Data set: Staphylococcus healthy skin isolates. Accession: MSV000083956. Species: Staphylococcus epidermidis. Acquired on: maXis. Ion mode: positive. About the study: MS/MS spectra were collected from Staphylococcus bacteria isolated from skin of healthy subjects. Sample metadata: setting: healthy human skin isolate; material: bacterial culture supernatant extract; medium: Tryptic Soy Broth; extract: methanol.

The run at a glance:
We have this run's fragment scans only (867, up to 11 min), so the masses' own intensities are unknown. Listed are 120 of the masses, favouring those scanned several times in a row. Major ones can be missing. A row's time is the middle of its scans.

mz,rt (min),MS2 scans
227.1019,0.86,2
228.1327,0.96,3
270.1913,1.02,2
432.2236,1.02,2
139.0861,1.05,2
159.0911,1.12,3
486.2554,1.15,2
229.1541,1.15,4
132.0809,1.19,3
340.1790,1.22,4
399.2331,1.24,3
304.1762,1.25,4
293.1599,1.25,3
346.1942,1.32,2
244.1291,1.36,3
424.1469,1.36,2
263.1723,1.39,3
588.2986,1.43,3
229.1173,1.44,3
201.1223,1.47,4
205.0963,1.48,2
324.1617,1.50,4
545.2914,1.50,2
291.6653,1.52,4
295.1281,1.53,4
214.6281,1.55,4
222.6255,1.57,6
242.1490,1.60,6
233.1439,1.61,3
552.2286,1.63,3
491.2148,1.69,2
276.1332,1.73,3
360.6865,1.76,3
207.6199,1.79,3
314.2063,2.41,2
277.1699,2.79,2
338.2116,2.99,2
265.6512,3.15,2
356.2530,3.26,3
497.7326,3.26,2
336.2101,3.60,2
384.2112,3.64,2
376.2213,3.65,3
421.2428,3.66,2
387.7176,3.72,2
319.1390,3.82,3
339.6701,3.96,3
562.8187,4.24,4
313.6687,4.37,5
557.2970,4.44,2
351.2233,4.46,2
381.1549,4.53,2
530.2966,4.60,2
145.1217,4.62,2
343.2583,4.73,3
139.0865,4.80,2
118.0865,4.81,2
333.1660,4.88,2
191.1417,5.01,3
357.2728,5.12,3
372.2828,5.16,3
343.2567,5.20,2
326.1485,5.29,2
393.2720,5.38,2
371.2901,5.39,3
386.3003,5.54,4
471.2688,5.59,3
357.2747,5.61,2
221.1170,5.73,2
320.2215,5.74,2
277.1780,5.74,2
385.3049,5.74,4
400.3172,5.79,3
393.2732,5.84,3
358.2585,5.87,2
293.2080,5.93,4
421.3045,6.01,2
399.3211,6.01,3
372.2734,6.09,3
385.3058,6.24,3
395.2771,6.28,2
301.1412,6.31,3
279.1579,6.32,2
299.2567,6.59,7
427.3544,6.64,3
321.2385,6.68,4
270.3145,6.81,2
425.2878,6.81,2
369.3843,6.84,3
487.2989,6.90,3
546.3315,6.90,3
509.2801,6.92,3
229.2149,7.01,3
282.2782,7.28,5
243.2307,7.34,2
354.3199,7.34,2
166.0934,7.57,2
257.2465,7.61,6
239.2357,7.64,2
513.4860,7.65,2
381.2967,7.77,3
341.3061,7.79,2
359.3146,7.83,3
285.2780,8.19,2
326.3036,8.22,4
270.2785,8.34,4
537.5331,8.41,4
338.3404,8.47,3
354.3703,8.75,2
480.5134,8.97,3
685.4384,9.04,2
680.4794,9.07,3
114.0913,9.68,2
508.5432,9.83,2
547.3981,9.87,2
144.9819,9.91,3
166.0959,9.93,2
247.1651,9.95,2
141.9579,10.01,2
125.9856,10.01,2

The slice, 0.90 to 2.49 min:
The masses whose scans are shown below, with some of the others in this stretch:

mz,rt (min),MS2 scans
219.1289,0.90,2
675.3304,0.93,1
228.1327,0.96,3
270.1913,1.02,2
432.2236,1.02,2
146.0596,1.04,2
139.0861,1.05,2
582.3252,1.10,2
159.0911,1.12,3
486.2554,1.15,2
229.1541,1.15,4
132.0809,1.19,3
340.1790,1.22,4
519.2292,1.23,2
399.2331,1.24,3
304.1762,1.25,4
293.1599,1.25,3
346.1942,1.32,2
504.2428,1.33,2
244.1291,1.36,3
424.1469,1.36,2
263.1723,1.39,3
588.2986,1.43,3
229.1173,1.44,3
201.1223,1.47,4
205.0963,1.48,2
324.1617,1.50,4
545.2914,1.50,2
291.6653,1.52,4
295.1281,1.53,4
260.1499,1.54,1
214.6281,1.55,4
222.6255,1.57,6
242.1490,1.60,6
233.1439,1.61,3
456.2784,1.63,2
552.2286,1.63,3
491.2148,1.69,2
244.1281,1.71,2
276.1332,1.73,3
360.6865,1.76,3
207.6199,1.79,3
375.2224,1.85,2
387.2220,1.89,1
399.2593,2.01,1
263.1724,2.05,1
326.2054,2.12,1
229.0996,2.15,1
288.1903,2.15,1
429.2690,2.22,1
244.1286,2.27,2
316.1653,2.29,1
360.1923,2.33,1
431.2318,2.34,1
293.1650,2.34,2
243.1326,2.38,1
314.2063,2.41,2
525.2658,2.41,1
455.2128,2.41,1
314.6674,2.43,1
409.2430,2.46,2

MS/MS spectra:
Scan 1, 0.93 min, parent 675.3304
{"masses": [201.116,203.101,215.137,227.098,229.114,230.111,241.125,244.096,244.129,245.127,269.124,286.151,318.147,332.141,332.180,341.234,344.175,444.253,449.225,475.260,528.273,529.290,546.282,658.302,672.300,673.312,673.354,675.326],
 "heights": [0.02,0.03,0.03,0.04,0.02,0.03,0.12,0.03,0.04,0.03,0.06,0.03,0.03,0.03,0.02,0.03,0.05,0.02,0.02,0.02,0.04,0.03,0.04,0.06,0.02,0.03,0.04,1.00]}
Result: Neutral losses: NH3 to 658.302. Candidate ion formulas, none certain: C31H51N2O14+ 0.15; C26H51N4O16+ 0.08.

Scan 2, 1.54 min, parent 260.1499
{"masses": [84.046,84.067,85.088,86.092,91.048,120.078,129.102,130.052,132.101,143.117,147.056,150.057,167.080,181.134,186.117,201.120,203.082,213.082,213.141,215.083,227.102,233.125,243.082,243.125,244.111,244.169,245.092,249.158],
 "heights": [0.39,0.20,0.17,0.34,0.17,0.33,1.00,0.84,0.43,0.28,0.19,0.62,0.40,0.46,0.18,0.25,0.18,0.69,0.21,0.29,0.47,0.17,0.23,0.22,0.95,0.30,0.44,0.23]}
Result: Neutral losses: NH3 to 243.125.

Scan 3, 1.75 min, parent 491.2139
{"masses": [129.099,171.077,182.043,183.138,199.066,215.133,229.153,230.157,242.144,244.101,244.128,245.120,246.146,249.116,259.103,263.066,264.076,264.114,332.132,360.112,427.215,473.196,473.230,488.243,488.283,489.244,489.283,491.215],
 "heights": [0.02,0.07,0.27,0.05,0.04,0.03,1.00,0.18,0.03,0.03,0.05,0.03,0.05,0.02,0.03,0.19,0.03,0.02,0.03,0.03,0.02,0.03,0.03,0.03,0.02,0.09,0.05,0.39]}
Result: Ion C20H35N4O8S+, likely [M+H]+ of C20H34N4O8S; structure open. Likely class: Polypeptides.
Possible structures for C20H34N4O8S [M+H]+ (probability): CC(C)CC(NC(=O)C1CCCN1C(=O)C(CC(=O)O)NC(=O)C(N)CCS(C)=O)C(=O)O (in silico), p=0.06 | CCC(C)C(NC(=O)C1CCCN1C(=O)C(CCS(C)=O)NC(=O)C(N)CC(=O)O)C(=O)O (in silico), p=0.05 | other, p=0.89

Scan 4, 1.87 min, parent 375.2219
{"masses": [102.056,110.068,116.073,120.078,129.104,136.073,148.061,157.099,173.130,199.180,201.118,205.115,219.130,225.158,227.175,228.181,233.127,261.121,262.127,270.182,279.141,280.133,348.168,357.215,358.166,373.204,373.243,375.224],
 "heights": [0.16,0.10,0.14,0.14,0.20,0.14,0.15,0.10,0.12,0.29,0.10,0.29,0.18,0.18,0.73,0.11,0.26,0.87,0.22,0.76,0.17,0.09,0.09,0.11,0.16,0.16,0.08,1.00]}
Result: Ion C16H31N4O6+, likely [M+H]+ of C16H30N4O6; structure open.

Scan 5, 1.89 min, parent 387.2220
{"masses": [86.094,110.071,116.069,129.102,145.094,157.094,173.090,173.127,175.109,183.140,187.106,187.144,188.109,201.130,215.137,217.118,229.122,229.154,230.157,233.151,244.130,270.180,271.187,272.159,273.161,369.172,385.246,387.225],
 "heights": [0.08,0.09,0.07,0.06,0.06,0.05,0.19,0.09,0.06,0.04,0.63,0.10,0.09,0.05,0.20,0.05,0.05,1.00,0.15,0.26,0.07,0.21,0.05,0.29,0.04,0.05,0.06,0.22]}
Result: Ion C17H31N4O6+, likely [M+H]+ of C17H30N4O6; structure open.

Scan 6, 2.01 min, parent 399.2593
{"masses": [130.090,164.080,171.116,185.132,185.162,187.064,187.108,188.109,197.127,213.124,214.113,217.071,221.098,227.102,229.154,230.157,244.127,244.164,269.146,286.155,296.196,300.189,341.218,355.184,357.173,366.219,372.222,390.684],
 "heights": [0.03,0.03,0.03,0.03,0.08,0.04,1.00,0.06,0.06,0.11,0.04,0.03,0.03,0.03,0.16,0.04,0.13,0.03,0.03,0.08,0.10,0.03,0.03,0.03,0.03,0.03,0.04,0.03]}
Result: Ion C19H35N4O5+, likely [M+H]+ of C19H34N4O5; structure open. This scan alone may not settle the call.

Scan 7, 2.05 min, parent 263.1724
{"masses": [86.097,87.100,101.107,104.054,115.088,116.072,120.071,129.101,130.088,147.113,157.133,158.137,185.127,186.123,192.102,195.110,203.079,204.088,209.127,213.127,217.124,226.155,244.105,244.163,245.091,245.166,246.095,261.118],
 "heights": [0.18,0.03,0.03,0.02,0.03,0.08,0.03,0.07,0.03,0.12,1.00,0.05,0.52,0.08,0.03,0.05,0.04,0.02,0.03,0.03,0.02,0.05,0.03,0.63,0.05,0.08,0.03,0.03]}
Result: Neutral losses: C6H6 to 185.127. By mass alone: 116.072 C5H10NO2+, 86.097 C5H12N+. Possible markers: 86.097 (leucine or isoleucine immonium).

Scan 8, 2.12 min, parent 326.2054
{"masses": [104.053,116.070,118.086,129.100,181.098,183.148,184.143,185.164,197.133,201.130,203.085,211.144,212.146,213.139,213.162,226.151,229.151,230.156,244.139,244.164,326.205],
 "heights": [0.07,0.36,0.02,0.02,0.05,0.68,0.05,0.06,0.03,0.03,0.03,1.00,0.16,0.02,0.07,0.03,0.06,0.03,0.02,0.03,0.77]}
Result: Ion C16H28N3O4+, likely [M+H]+ of C16H27N3O4; structure open.
Possible structures for C16H27N3O4 [M+H]+ (probability): Pro-Ile-Pro, CCC(C)C(NC(=O)C1CCCN1)C(=O)N1CCCC1C(=O)O, p=0.47 | Pro-Leu-Pro, CC(C)CC(NC(=O)C1CCCN1)C(=O)N1CCCC1C(=O)O, p=0.14 | other, p=0.39

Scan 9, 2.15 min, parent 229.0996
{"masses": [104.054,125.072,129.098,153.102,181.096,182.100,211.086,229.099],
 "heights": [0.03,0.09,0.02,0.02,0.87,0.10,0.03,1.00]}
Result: Neutral losses: CH4S to 181.096. Tentatively cyclo(methionylpropyl), CSCCC1NC(=O)C2CCCN2C1=O or a related isomer (C10H16N2O2S, [M+H]+).

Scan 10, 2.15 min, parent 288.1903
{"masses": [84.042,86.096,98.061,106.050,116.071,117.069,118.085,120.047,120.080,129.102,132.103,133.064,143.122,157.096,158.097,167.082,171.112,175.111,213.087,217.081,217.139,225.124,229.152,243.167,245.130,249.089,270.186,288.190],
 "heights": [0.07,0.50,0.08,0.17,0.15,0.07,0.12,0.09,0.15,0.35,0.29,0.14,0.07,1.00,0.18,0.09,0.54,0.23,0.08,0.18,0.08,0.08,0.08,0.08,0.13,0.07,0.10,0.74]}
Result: Ion C13H26N3O4+, likely [M+H]+ of C13H25N3O4; structure open. This scan alone may not settle the call.

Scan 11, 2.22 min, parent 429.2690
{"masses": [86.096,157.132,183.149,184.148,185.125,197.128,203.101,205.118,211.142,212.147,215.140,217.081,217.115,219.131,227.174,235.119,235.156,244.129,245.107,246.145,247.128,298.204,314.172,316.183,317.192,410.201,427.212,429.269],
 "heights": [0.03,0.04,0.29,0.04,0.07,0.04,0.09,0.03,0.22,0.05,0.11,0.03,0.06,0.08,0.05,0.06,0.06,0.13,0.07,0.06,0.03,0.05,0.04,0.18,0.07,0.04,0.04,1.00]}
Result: Ion C20H37N4O6+, likely [M+H]+ of C20H36N4O6; structure open.

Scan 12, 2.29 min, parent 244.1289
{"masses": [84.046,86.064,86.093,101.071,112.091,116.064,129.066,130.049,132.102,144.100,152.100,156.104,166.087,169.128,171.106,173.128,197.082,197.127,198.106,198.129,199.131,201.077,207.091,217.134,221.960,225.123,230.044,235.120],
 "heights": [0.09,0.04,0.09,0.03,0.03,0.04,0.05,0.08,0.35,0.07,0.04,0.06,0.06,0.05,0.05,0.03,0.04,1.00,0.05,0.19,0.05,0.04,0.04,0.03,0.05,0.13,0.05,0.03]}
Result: Composition C10H18N3O4+; not identified further.

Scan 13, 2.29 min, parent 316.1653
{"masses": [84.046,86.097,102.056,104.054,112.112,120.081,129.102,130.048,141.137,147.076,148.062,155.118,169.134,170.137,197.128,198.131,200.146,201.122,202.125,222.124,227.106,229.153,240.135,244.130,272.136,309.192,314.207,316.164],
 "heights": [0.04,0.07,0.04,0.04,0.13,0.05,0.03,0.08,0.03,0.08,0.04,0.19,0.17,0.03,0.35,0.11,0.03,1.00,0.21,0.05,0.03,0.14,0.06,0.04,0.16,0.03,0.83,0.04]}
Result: By mass alone: 112.112 C7H14N+, 86.097 C5H12N+.

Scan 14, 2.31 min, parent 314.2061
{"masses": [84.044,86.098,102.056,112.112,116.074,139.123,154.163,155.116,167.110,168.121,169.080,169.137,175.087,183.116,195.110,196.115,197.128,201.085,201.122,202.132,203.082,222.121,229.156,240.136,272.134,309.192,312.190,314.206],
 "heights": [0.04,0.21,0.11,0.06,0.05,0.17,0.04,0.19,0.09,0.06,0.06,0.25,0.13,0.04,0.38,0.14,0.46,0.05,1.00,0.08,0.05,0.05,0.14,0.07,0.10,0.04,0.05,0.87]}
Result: Ion C15H28N3O4+, likely [M+H]+ of C15H27N3O4; structure open.

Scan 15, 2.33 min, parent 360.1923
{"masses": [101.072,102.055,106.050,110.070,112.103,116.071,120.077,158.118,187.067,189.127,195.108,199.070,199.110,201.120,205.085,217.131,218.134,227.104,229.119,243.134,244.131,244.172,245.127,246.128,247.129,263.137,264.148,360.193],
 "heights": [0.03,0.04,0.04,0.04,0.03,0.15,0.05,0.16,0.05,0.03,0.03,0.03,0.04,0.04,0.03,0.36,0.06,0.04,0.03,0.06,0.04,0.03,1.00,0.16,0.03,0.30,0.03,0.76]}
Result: Tentatively Pro-Phe-Pro, O=C(NC(Cc1ccccc1)C(=O)N1CCCC1C(=O)O)C1CCCN1 or a related isomer (C19H25N3O4, [M+H]+).

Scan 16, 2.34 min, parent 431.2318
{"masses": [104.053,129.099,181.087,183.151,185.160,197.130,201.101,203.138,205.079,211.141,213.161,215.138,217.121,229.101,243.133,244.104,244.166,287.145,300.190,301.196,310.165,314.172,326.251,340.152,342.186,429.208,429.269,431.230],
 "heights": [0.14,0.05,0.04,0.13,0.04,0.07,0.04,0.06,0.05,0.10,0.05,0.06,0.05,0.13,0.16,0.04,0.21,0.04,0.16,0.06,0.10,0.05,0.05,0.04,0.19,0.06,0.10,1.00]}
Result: Ion formula probably C19H35N4O5S+. This scan alone may not settle the call.
Possible structures for C19H34N4O5S [M+H]+ (probability): CCC(C)C(NC(=O)C(C)N)C(=O)N1CCCC1C(=O)NC(CCSC)C(=O)O, p=0.07 | CSCCC(NC(=O)C1CCCN1C(=O)C(CC(C)C)NC(=O)C(C)N)C(=O)O, p=0.03 | other, p=0.90

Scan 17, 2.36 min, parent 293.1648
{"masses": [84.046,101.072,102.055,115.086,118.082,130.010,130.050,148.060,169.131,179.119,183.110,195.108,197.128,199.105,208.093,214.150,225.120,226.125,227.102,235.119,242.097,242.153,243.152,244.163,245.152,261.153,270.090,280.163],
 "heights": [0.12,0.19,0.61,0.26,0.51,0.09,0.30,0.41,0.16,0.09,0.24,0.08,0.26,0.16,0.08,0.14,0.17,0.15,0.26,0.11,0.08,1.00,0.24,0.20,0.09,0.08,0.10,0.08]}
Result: By mass alone: 115.086 C5H11N2O+, 102.055 C4H8NO2+, 101.072 C4H9N2O+, 84.046 C4H6NO+.

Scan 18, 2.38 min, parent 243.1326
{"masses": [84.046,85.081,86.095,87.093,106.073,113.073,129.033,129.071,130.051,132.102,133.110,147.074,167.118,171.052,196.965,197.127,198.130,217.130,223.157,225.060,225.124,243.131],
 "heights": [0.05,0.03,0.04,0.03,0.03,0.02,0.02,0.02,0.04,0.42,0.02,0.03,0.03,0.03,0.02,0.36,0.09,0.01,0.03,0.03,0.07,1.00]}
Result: Composition C11H19N2O4+; not identified further. Likely class: Carboxylic acids and derivatives.

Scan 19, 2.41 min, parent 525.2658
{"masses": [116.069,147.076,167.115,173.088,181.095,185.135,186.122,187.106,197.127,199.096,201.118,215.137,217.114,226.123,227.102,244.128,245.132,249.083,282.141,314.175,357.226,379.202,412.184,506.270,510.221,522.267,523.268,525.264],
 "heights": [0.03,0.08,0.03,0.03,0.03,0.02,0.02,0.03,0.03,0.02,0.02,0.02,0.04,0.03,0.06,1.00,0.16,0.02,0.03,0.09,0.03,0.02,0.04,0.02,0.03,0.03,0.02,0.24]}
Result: Ion C23H37N6O8+, likely [M+H]+ of C23H36N6O8; structure open. This scan alone may not settle the call.

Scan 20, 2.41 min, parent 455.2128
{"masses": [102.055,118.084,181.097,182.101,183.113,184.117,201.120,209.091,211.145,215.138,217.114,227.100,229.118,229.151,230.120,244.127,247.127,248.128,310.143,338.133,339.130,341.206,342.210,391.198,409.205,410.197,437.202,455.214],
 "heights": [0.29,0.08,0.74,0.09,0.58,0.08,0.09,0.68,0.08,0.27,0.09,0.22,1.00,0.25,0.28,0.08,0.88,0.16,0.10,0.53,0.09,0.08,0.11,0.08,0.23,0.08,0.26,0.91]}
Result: Composition C20H31N4O8+; not identified further.

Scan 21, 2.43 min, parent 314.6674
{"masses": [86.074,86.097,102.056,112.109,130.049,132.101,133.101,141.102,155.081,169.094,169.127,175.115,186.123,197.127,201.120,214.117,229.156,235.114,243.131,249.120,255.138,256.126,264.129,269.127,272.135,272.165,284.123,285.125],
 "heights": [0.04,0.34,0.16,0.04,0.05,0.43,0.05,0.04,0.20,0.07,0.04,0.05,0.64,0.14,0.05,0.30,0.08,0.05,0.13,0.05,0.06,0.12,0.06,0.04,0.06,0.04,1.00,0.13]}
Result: By mass alone: 102.056 C4H8NO2+, 86.097 C5H12N+. Possible markers: 86.097 (leucine or isoleucine immonium).

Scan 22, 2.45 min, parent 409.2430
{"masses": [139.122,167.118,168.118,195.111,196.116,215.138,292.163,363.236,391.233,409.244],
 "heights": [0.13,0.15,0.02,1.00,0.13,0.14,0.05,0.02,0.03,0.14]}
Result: Ion C20H33N4O5+, likely [M+H]+ of C20H32N4O5; structure open.
Possible structures for C20H32N4O5 [M+H]+ (probability): CC(C)C(NC(=O)C1CCCN1C(=O)C1CCCN1C(=O)C1CCCN1)C(=O)O (in silico), p=0.07 | CC(C)C(NC(=O)C1CCCN1C(=O)C1CCCN1)C(=O)N1CCCC1C(=O)O (in silico), p=0.05 | other, p=0.88

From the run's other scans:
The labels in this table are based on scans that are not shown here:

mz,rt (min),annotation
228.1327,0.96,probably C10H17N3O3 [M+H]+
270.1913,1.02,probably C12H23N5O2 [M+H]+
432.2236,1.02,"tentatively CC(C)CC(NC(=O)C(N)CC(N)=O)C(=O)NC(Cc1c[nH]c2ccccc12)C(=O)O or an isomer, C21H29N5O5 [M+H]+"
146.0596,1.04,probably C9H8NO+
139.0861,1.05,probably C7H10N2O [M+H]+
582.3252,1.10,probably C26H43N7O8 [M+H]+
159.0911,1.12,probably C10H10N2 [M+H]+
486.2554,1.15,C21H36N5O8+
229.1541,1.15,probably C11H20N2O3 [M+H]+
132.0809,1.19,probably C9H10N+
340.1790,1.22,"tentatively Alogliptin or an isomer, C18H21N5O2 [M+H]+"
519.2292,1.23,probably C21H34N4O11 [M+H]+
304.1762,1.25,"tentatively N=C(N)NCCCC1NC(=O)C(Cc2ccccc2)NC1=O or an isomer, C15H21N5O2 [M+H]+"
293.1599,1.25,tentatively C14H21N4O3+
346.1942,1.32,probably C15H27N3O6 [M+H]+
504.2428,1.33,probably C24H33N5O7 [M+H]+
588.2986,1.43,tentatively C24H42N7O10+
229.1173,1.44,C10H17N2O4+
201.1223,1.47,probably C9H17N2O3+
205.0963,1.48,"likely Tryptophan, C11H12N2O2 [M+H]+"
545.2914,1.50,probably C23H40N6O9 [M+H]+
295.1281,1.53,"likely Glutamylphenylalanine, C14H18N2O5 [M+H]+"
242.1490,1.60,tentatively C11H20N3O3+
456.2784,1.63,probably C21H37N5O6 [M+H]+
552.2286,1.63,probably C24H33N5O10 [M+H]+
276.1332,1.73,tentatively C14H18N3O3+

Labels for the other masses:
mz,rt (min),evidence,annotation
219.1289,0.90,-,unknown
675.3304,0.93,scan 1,unknown
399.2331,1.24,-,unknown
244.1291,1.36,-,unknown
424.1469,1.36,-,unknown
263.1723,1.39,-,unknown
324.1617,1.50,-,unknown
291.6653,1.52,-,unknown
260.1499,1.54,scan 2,unknown
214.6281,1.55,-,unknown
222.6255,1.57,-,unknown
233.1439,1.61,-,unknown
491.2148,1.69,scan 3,probably C20H34N4O8S [M+H]+
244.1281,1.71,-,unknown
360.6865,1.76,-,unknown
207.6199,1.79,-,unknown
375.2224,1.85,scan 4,probably C16H30N4O6 [M+H]+
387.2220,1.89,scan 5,probably C17H30N4O6 [M+H]+
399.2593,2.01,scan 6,probably C19H34N4O5 [M+H]+
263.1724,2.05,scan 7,unknown
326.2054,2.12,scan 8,probably C16H27N3O4 [M+H]+
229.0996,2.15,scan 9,"tentatively cyclo(methionylpropyl) or an isomer, C10H16N2O2S [M+H]+"
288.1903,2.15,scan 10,probably C13H25N3O4 [M+H]+
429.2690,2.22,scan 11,probably C20H36N4O6 [M+H]+
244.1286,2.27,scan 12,probably C10H18N3O4+
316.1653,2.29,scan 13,unknown
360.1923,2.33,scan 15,"tentatively Pro-Phe-Pro or an isomer, C19H25N3O4 [M+H]+"
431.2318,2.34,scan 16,tentatively C19H35N4O5S+
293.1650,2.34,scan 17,unknown
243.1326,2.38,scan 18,C11H19N2O4+
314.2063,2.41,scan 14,probably C15H27N3O4 [M+H]+
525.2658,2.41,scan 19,probably C23H36N6O8 [M+H]+
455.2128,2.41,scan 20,C20H31N4O8+
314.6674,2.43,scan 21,unknown
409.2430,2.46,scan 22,probably C20H32N4O5 [M+H]+